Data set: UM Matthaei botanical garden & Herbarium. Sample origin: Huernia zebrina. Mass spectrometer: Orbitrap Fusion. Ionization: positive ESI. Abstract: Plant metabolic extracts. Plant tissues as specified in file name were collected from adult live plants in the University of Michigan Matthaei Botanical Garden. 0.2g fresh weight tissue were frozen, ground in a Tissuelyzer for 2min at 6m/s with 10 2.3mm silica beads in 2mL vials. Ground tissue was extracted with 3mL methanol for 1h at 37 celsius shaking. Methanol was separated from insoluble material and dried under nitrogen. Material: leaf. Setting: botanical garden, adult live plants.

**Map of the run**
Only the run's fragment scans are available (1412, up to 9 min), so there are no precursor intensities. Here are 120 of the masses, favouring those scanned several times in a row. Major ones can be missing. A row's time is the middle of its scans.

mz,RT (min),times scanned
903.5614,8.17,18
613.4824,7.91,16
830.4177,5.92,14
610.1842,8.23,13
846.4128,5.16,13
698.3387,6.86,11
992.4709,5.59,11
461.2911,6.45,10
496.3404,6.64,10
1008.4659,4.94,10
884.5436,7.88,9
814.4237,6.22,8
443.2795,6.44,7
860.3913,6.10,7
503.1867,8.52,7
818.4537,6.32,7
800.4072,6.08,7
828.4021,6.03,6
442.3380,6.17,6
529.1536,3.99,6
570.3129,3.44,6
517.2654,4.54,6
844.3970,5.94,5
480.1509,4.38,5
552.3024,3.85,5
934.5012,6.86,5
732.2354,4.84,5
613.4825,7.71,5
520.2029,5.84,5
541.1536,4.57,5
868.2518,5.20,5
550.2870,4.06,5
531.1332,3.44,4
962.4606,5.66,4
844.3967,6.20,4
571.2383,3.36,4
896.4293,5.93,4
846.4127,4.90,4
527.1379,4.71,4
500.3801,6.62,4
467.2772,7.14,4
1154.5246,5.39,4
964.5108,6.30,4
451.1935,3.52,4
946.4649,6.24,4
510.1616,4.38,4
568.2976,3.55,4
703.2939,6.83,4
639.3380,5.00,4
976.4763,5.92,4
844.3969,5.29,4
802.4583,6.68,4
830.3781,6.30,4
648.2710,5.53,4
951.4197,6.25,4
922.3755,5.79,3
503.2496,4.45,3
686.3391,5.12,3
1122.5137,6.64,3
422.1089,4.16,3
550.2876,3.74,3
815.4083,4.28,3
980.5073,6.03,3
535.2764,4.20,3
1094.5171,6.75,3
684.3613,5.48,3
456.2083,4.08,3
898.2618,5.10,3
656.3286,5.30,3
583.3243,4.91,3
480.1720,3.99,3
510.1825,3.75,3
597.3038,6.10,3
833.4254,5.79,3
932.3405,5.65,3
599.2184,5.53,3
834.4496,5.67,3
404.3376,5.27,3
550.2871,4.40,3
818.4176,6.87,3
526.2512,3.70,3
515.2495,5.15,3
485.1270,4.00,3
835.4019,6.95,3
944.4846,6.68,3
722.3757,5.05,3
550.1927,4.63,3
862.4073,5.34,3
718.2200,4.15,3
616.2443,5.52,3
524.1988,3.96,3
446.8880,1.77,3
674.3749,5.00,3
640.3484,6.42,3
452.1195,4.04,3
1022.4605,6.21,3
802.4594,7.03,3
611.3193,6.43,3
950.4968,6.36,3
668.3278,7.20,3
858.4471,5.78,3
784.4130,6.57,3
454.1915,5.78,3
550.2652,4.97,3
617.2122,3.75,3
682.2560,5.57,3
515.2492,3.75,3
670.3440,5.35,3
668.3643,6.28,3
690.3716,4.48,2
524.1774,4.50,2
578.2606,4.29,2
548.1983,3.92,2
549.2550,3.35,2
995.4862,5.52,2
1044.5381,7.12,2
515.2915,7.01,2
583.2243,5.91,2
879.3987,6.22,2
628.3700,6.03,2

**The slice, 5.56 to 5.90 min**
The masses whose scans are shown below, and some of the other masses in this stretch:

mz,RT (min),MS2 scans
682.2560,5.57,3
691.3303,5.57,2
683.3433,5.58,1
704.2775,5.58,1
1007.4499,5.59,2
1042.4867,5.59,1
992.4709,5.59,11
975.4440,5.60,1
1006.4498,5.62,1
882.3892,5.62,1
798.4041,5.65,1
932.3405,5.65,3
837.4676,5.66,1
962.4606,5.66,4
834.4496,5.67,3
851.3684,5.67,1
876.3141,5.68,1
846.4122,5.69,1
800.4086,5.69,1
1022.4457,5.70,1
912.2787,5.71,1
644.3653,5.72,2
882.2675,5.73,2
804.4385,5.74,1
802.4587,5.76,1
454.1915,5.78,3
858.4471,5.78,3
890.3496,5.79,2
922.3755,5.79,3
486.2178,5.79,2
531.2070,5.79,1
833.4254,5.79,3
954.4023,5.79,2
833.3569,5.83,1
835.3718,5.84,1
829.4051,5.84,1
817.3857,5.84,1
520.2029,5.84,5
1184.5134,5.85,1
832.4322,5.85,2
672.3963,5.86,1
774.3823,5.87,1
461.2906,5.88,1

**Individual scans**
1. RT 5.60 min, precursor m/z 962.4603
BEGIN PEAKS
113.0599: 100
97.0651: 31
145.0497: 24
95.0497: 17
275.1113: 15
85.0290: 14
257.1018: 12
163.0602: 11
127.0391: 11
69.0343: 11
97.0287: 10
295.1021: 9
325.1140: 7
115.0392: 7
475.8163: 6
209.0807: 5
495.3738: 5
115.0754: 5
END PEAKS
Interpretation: C45H72NO21+; most likely C45H68O21 as [M+NH4]+. No structure assigned.
Assigned peaks:
69.0343 C4H5O+
85.0290 C4H5O2+
95.0497 C6H7O+
97.0287 C5H5O2+
97.0651 C6H9O+
113.0599 C6H9O2+
115.0392 C5H7O3+
115.0754 C6H11O2+
163.0602 C6H11O5+
209.0807 C11H13O4+
257.1018 C12H17O6+
295.1021 C11H19O9+
325.1140 C12H21O10+

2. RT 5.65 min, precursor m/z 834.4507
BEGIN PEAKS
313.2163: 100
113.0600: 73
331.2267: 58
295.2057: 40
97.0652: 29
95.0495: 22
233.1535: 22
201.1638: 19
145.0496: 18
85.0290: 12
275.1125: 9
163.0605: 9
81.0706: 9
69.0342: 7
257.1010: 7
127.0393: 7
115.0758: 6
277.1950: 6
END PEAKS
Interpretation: C40H68NO17+; most likely C40H64O17 as [M+NH4]+. No structure assigned. Class: Steroids and steroid derivatives.
Assigned peaks:
69.0342 C4H5O+
81.0706 C6H9+
85.0290 C4H5O2+
95.0495 C6H7O+
97.0652 C6H9O+
113.0600 C6H9O2+
115.0758 C6H11O2+
163.0605 C6H11O5+
201.1638 C15H21+
233.1535 C15H21O2+
257.1010 C12H17O6+
275.1125 C12H19O7+
277.1950 C21H25+
295.2057 C21H27O+
313.2163 C21H29O2+
331.2267 C21H31O3+
Candidates for C40H64O17 [M+NH4]+, with the chance of each:
COC1CC(OC2CCC3(C)C(=CCC4C3CCC3(C)C(C(=O)CO)CCC43O)C2)OC(C)C1OC1OC(COC2OC(CO)C(O)C(O)C2O)C(O)C(O)C1O (in silico), p=0.09
COC1CC(OC2CCC3(C)C(=CCC4C3CCC3(C)C(O)(C(C)=O)CCC43O)C2)OC(C)C1OC1OC(COC2OC(CO)C(O)C(O)C2O)C(O)C(O)C1O (in silico), p=0.03
not listed, p=0.88

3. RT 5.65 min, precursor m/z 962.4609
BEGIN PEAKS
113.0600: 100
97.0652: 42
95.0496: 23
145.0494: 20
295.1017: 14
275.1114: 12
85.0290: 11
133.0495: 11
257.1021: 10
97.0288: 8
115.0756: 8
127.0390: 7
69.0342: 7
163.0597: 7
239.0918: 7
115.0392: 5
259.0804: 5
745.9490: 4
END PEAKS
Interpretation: C45H72NO21+; most likely C45H68O21 as [M+NH4]+. No structure assigned.
Assigned peaks:
69.0342 C4H5O+
85.0290 C4H5O2+
95.0496 C6H7O+
97.0288 C5H5O2+
97.0652 C6H9O+
113.0600 C6H9O2+
115.0392 C5H7O3+
115.0756 C6H11O2+
133.0495 C5H9O4+
163.0597 C6H11O5+
239.0918 C12H15O5+
257.1021 C12H17O6+
259.0804 C11H15O7+
275.1114 C12H19O7+
295.1017 C11H19O9+

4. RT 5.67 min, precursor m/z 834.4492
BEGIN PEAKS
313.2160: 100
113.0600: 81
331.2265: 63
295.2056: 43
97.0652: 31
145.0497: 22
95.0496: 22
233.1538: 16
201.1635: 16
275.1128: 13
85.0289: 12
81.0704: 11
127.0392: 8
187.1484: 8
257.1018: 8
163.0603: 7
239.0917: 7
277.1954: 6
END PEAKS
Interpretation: C40H68NO17+; most likely C40H64O17 as [M+NH4]+. No structure assigned. Class: Steroids and steroid derivatives.
Assigned peaks:
81.0704 C6H9+
85.0289 C4H5O2+
95.0496 C6H7O+
97.0652 C6H9O+
113.0600 C6H9O2+
163.0603 C6H11O5+
187.1484 C14H19+
201.1635 C15H21+
233.1538 C15H21O2+
239.0917 C12H15O5+
257.1018 C12H17O6+
275.1128 C12H19O7+
277.1954 C21H25+
295.2056 C21H27O+
313.2160 C21H29O2+
331.2265 C21H31O3+
Candidates for C40H64O17 [M+NH4]+, with the chance of each:
COC1CC(OC2CCC3(C)C(=CCC4C3CCC3(C)C(C(=O)CO)CCC43O)C2)OC(C)C1OC1OC(COC2OC(CO)C(O)C(O)C2O)C(O)C(O)C1O (in silico), p=0.09
COC1CC(OC2CCC3(C)C(=CCC4C3CCC3(C)C(O)(C(C)=O)CCC43O)C2)OC(C)C1OC1OC(COC2OC(CO)C(O)C(O)C2O)C(O)C(O)C1O (in silico), p=0.03
not listed, p=0.88

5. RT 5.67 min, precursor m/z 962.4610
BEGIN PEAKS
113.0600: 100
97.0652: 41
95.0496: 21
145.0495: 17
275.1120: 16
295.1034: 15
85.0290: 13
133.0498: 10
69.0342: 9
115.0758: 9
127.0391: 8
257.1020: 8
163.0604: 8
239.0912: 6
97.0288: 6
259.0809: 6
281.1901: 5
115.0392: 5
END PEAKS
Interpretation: C45H72NO21+; most likely C45H68O21 as [M+NH4]+. No structure assigned.
Assigned peaks:
69.0342 C4H5O+
85.0290 C4H5O2+
95.0496 C6H7O+
97.0288 C5H5O2+
97.0652 C6H9O+
113.0600 C6H9O2+
115.0392 C5H7O3+
115.0758 C6H11O2+
133.0498 C5H9O4+
163.0604 C6H11O5+
239.0912 C12H15O5+
257.1020 C12H17O6+
259.0809 C11H15O7+
275.1120 C12H19O7+
281.1901 C20H25O+
295.1034 C11H19O9+

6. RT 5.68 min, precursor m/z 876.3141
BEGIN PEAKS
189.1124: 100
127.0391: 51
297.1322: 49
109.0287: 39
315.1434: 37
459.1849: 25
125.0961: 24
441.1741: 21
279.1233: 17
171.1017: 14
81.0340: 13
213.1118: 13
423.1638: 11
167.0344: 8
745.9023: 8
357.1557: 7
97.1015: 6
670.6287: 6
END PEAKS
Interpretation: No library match. No formula scored well. Low-mass fragments fit 109.0287 C6H5O2+, 97.1015 C7H13+, 81.0340 C5H5O+.

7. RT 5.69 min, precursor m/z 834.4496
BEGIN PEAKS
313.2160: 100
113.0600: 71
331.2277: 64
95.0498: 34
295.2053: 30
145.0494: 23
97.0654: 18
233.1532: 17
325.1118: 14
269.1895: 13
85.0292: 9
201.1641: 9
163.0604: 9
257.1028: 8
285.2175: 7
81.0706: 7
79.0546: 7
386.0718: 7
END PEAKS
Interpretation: C40H68NO17+; most likely C40H64O17 as [M+NH4]+. No structure assigned. Class: Steroids and steroid derivatives.
Assigned peaks:
79.0546 C6H7+
81.0706 C6H9+
85.0292 C4H5O2+
95.0498 C6H7O+
97.0654 C6H9O+
113.0600 C6H9O2+
163.0604 C6H11O5+
201.1641 C15H21+
233.1532 C15H21O2+
257.1028 C12H17O6+
269.1895 C19H25O+
295.2053 C21H27O+
313.2160 C21H29O2+
325.1118 C12H21O10+
331.2277 C21H31O3+
386.0718 C15H16NO11+
Candidates for C40H64O17 [M+NH4]+, with the chance of each:
COC1CC(OC2CCC3(C)C(=CCC4C3CCC3(C)C(C(=O)CO)CCC43O)C2)OC(C)C1OC1OC(COC2OC(CO)C(O)C(O)C2O)C(O)C(O)C1O (in silico), p=0.09
COC1CC(OC2CCC3(C)C(=CCC4C3CCC3(C)C(O)(C(C)=O)CCC43O)C2)OC(C)C1OC1OC(COC2OC(CO)C(O)C(O)C2O)C(O)C(O)C1O (in silico), p=0.03
not listed, p=0.88

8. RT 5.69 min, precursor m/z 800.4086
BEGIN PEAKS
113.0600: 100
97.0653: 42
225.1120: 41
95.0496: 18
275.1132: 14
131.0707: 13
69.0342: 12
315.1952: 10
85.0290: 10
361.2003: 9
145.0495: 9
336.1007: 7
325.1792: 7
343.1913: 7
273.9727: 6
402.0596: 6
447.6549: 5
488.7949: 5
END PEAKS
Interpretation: Ion formula probably C39H62NO16+.
Assigned peaks:
69.0342 C4H5O+
85.0290 C4H5O2+
95.0496 C6H7O+
97.0653 C6H9O+
113.0600 C6H9O2+
131.0707 C6H11O3+
225.1120 C12H17O4+
275.1132 C12H19O7+
315.1952 C20H27O3+
325.1792 C21H25O3+
336.1007 C23H14NO2+
343.1913 C21H27O4+
361.2003 C21H29O5+
402.0596 C22H12NO7+
Candidates for C39H58O16 [M+NH4]+, with the chance of each:
COC1CC(OC2CCC3(C)C(=CCC4C(=O)C(c5ccoc5C)CCC43)C2)OC(C)C1OC1OC(COC2OC(CO)C(O)C(O)C2O)C(O)C(O)C1O, p=0.12
not listed, p=0.88

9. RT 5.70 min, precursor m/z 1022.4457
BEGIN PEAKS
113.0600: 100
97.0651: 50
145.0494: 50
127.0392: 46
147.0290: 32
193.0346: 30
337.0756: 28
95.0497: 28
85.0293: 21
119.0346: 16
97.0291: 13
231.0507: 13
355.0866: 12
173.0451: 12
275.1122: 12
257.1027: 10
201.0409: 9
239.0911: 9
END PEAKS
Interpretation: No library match. No formula scored well. Low-mass fragments fit 113.0600 C6H9O2+, 97.0651 C6H9O+, 97.0291 C5H5O2+, 95.0497 C6H7O+, 85.0293 C4H5O2+.

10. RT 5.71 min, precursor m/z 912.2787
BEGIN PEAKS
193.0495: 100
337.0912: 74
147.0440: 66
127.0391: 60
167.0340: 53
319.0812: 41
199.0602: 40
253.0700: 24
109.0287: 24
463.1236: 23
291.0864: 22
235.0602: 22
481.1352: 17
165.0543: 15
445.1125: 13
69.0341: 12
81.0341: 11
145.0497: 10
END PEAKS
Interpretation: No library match. No formula scored well. Low-mass fragments fit 109.0287 C6H5O2+, 81.0341 C5H5O+, 69.0341 C4H5O+.

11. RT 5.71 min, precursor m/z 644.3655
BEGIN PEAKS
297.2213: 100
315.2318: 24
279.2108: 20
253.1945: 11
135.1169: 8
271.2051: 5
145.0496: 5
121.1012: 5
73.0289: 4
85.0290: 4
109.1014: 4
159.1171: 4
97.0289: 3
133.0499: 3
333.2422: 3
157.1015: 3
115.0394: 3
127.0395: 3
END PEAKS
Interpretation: C32H54NO12+; most likely C32H50O12 as [M+NH4]+. No structure assigned. Class: Steroids and steroid derivatives.
Assigned peaks:
73.0289 C3H5O2+
121.1012 C9H13+
135.1169 C10H15+
253.1945 C19H25+
271.2051 C19H27O+
279.2108 C21H27+
297.2213 C21H29O+
315.2318 C21H31O2+

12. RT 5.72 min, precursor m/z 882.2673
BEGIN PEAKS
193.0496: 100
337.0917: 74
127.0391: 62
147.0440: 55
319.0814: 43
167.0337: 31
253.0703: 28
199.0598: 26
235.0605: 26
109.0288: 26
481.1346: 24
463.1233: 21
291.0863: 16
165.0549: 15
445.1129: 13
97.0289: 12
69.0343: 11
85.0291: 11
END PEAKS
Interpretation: Ion formula probably C39H48NO22+.
Assigned peaks:
69.0343 C4H5O+
85.0291 C4H5O2+
97.0289 C5H5O2+
109.0288 C6H5O2+
147.0440 C9H7O2+
165.0549 C9H9O3+
167.0337 C8H7O4+
193.0496 C10H9O4+
199.0598 C9H11O5+
235.0605 C12H11O5+
253.0703 C12H13O6+
291.0863 C15H15O6+
319.0814 C16H15O7+
337.0917 C16H17O8+
445.1129 C22H21O10+
463.1233 C22H23O11+
481.1346 C22H25O12+

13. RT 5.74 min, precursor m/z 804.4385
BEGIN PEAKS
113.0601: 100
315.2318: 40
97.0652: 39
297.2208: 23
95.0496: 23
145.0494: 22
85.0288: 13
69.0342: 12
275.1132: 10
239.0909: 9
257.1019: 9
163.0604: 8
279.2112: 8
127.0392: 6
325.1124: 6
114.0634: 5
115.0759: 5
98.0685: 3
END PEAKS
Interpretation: C39H66NO16+; most likely C39H62O16 as [M+NH4]+. No structure assigned.
Assigned peaks:
69.0342 C4H5O+
85.0288 C4H5O2+
95.0496 C6H7O+
97.0652 C6H9O+
113.0601 C6H9O2+
115.0759 C6H11O2+
163.0604 C6H11O5+
239.0909 C12H15O5+
257.1019 C12H17O6+
275.1132 C12H19O7+
279.2112 C21H27+
297.2208 C21H29O+
315.2318 C21H31O2+
325.1124 C12H21O10+

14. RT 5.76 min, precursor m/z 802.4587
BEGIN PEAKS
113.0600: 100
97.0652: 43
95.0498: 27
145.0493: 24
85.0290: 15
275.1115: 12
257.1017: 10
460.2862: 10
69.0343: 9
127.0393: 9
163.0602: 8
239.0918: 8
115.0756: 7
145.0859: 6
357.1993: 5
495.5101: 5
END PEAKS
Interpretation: C40H68NO15+; most likely C40H64O15 as [M+NH4]+. No structure assigned. Class: Steroids and steroid derivatives.
Assigned peaks:
69.0343 C4H5O+
85.0290 C4H5O2+
95.0498 C6H7O+
97.0652 C6H9O+
113.0600 C6H9O2+
115.0756 C6H11O2+
145.0859 C7H13O3+
163.0602 C6H11O5+
239.0918 C12H15O5+
257.1017 C12H17O6+
275.1115 C12H19O7+

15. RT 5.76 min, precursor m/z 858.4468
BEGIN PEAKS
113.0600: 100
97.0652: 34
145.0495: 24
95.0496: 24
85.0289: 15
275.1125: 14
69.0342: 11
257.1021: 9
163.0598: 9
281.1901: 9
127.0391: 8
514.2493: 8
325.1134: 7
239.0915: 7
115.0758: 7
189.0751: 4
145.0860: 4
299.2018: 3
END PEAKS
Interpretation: C42H68NO17+; most likely C42H64O17 as [M+NH4]+. No structure assigned. Class: Steroids and steroid derivatives.
Assigned peaks:
69.0342 C4H5O+
85.0289 C4H5O2+
95.0496 C6H7O+
97.0652 C6H9O+
113.0600 C6H9O2+
115.0758 C6H11O2+
163.0598 C6H11O5+
239.0915 C12H15O5+
257.1021 C12H17O6+
275.1125 C12H19O7+
281.1901 C20H25O+
325.1134 C12H21O10+
514.2493 C21H40NO13+

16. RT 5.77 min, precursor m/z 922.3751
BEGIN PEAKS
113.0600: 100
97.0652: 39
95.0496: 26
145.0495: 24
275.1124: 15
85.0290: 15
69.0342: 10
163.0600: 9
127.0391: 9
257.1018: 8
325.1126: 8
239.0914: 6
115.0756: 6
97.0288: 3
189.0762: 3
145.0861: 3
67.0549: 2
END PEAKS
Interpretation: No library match. No formula scored well. Low-mass fragments fit 115.0756 C6H11O2+, 113.0600 C6H9O2+, 97.0652 C6H9O+, 95.0496 C6H7O+, 85.0290 C4H5O2+, 69.0342 C4H5O+.

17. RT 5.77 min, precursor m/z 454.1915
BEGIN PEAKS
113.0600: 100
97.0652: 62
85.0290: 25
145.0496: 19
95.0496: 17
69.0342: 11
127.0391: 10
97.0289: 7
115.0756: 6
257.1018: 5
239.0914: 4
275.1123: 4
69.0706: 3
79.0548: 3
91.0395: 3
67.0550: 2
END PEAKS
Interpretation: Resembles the [M+NH4]+ spectrum of Orcinol gentiobioside (Cc1cc(O)cc(OC2OC(COC3OC(CO)C(O)C(O)C3O)C(O)C(O)C2O)c1, m/z 466.1919); the precursor differs by -C. (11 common, 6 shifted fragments) Formula C18H28O12, [M+NH4]+. The scaffold is a hypothesis.
Assigned peaks:
69.0342 C4H5O+
85.0290 C4H5O2+
95.0496 C6H7O+
97.0289 C5H5O2+
113.0600 C6H9O2+
239.0914 C12H15O5+
275.1123 C12H19O7+

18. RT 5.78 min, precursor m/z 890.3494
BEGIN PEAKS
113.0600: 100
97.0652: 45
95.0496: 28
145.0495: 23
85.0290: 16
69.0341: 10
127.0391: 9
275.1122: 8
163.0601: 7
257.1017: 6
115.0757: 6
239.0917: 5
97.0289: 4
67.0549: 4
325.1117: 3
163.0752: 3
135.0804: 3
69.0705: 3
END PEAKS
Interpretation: Appears at about the same time as scan 17, and the two masses fit one molecule, C18H28O12, as [M+NH4]+ there and [2M+NH4]+ here. Without that clue: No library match. No formula scored well. Low-mass fragments fit 115.0757 C6H11O2+, 113.0600 C6H9O2+, 97.0652 C6H9O+, 95.0496 C6H7O+, 85.0290 C4H5O2+, 69.0341 C4H5O+.

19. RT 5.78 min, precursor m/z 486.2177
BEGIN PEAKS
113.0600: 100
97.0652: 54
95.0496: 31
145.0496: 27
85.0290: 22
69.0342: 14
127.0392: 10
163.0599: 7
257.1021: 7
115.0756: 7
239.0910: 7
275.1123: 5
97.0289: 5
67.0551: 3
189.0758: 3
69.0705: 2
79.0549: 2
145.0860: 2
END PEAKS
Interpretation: C19H36NO13+; most likely C19H32O13 as [M+NH4]+. No structure assigned.
Assigned peaks:
69.0342 C4H5O+
85.0290 C4H5O2+
95.0496 C6H7O+
97.0289 C5H5O2+
97.0652 C6H9O+
113.0600 C6H9O2+
115.0756 C6H11O2+
163.0599 C6H11O5+
239.0910 C12H15O5+
257.1021 C12H17O6+
275.1123 C12H19O7+

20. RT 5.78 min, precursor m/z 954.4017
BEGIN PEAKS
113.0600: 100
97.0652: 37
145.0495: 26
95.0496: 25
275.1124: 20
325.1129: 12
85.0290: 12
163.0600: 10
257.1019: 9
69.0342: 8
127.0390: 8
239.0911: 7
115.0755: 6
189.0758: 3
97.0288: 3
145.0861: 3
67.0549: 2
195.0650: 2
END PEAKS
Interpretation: Appears at about the same time as scan 19, and the two masses fit one molecule, C19H32O13, as [M+NH4]+ there and [2M+NH4]+ here. From this scan alone: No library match. No formula scored well. Low-mass fragments fit 115.0755 C6H11O2+, 113.0600 C6H9O2+, 97.0652 C6H9O+, 95.0496 C6H7O+, 85.0290 C4H5O2+, 69.0342 C4H5O+.

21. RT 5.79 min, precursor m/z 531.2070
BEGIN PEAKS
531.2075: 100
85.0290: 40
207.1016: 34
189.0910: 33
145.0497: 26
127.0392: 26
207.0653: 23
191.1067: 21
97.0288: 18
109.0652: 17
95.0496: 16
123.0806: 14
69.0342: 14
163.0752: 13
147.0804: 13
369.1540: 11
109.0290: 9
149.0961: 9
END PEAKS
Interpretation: Ion formula probably C24H35O13+.
Assigned peaks:
69.0342 C4H5O+
85.0290 C4H5O2+
95.0496 C6H7O+
97.0288 C5H5O2+
109.0290 C6H5O2+
109.0652 C7H9O+
123.0806 C8H11O+
147.0804 C10H11O+
149.0961 C10H13O+
163.0752 C10H11O2+
189.0910 C12H13O2+
191.1067 C12H15O2+
207.0653 C11H11O4+
207.1016 C12H15O3+
369.1540 C18H25O8+
531.2075 precursor

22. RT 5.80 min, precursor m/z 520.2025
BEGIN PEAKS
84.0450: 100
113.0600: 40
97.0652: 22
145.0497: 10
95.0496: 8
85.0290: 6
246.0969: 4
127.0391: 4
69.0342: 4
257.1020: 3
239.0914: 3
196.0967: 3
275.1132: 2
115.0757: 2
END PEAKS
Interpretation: Ion formula probably C22H34NO13+.
Assigned peaks:
84.0450 C4H6NO+
85.0290 C4H5O2+
95.0496 C6H7O+
97.0652 C6H9O+
113.0600 C6H9O2+
246.0969 C10H16NO6+

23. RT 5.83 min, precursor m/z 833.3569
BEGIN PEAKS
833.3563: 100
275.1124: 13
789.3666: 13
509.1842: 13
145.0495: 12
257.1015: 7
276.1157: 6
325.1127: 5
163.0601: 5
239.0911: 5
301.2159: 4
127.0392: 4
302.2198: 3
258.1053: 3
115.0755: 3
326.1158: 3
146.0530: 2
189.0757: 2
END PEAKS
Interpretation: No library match. No formula scored well. Losses from the precursor: CO2 to 789.3666. Low-mass fragments fit 115.0755 C6H11O2+.

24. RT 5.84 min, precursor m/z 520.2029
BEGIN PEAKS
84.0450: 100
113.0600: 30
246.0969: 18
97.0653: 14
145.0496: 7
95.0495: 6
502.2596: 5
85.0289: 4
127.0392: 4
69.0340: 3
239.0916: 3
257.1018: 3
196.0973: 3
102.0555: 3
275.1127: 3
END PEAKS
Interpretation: Ion formula probably C22H34NO13+.
Assigned peaks:
84.0450 C4H6NO+
85.0289 C4H5O2+
95.0495 C6H7O+
97.0653 C6H9O+
113.0600 C6H9O2+
246.0969 C10H16NO6+

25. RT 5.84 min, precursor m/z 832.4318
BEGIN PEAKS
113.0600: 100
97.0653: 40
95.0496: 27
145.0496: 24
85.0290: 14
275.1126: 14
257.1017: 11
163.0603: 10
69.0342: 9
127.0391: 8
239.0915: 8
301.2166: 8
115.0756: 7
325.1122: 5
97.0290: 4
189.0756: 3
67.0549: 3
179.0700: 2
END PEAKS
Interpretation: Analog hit: a known compound | COC1CC(OC2CCC3(C)C(=CCC4C3CCC3(C)C(C5=CC(=O)OC5)CCC43O)C2)OC(C)C1OC1OC(COC2OC(CO)C(O)C(O)C2O)C(O)C(O)C1O | [M+NH4]+ | delta -26.0157 | -C2H2. 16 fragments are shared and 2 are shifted. Formula C40H62O17, [M+NH4]+. The link is tentative.
Assigned peaks:
67.0549 C5H7+
69.0342 C4H5O+
85.0290 C4H5O2+
95.0496 C6H7O+
97.0290 C5H5O2+
97.0653 C6H9O+
113.0600 C6H9O2+
163.0603 C6H11O5+
189.0756 C8H13O5+
239.0915 C12H15O5+
257.1017 C12H17O6+
275.1126 C12H19O7+
325.1122 C12H21O10+

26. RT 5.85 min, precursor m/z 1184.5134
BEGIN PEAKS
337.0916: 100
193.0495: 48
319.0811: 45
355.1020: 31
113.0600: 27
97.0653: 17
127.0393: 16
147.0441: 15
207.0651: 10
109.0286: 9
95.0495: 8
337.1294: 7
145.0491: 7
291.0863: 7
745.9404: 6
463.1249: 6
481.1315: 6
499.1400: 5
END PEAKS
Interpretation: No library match. No formula scored well. Low-mass fragments fit 113.0600 C6H9O2+, 109.0286 C6H5O2+, 97.0653 C6H9O+, 95.0495 C6H7O+.

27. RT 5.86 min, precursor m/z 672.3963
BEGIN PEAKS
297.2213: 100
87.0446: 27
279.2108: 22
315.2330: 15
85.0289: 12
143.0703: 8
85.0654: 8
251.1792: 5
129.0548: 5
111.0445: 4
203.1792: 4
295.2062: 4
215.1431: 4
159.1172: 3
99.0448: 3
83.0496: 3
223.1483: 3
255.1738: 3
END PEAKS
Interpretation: C34H58NO12+; most likely C34H54O12 as [M+NH4]+. No structure assigned. Class: Steroids and steroid derivatives.
Assigned peaks:
85.0289 C4H5O2+
85.0654 C5H9O+
87.0446 C4H7O2+
111.0445 C6H7O2+
129.0548 C6H9O3+
143.0703 C7H11O3+
251.1792 C19H23+
279.2108 C21H27+
297.2213 C21H29O+
315.2330 C21H31O2+

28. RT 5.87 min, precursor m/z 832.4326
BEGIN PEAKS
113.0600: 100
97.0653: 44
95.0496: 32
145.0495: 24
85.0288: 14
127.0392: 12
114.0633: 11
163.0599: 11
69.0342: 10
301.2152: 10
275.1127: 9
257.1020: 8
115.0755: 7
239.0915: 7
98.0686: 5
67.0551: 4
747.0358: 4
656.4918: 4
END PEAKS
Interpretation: C40H66NO17+; most likely C40H62O17 as [M+NH4]+. No structure assigned. Class: Steroids and steroid derivatives.
Assigned peaks:
67.0551 C5H7+
69.0342 C4H5O+
85.0288 C4H5O2+
95.0496 C6H7O+
97.0653 C6H9O+
113.0600 C6H9O2+
115.0755 C6H11O2+
163.0599 C6H11O5+
239.0915 C12H15O5+
257.1020 C12H17O6+
275.1127 C12H19O7+
301.2152 C20H29O2+

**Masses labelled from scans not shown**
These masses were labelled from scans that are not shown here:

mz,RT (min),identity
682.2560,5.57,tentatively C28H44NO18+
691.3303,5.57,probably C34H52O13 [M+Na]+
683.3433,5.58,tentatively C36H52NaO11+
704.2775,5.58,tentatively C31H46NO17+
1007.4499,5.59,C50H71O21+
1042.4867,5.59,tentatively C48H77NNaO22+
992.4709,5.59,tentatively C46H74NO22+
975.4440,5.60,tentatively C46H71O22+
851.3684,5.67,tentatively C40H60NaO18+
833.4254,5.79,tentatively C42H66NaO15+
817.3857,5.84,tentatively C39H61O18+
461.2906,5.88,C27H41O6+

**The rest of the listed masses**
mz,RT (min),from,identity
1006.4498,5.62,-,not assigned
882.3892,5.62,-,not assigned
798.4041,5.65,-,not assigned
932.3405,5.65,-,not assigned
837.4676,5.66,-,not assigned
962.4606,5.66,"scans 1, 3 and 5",probably C45H68O21 [M+NH4]+
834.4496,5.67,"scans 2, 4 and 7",probably C40H64O17 [M+NH4]+
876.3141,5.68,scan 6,not assigned
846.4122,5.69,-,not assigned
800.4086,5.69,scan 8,tentatively C39H62NO16+
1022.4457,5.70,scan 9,not assigned
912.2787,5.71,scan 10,not assigned
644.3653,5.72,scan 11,probably C32H50O12 [M+NH4]+
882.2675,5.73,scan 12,tentatively C39H48NO22+
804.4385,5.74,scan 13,probably C39H62O16 [M+NH4]+
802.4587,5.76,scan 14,probably C40H64O15 [M+NH4]+
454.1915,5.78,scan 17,probably C18H28O12 [M+NH4]+
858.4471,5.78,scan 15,probably C42H64O17 [M+NH4]+
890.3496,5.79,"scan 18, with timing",probably [2M+NH4]+ of the molecule that gives 454.1915 (C18H28O12)
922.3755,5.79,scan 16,not assigned
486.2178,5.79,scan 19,probably C19H32O13 [M+NH4]+
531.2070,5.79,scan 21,tentatively C24H35O13+
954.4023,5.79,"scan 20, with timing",probably [2M+NH4]+ of the molecule that gives 486.2178 (C19H32O13)
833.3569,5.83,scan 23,not assigned
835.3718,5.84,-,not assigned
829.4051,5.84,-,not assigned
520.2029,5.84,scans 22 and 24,tentatively C22H34NO13+
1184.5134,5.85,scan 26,not assigned
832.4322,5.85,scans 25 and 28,probably C40H62O17 [M+NH4]+
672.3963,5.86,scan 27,probably C34H54O12 [M+NH4]+
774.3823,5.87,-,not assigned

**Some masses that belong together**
- At 5.78 min, 2 masses probably come from one molecule, C18H28O12: 454.1915 [M+NH4]+ and 890.3496 [2M+NH4]+.
- At 5.79 min, 2 masses probably come from one molecule, C19H32O13: 486.2178 [M+NH4]+ and 954.4023 [2M+NH4]+.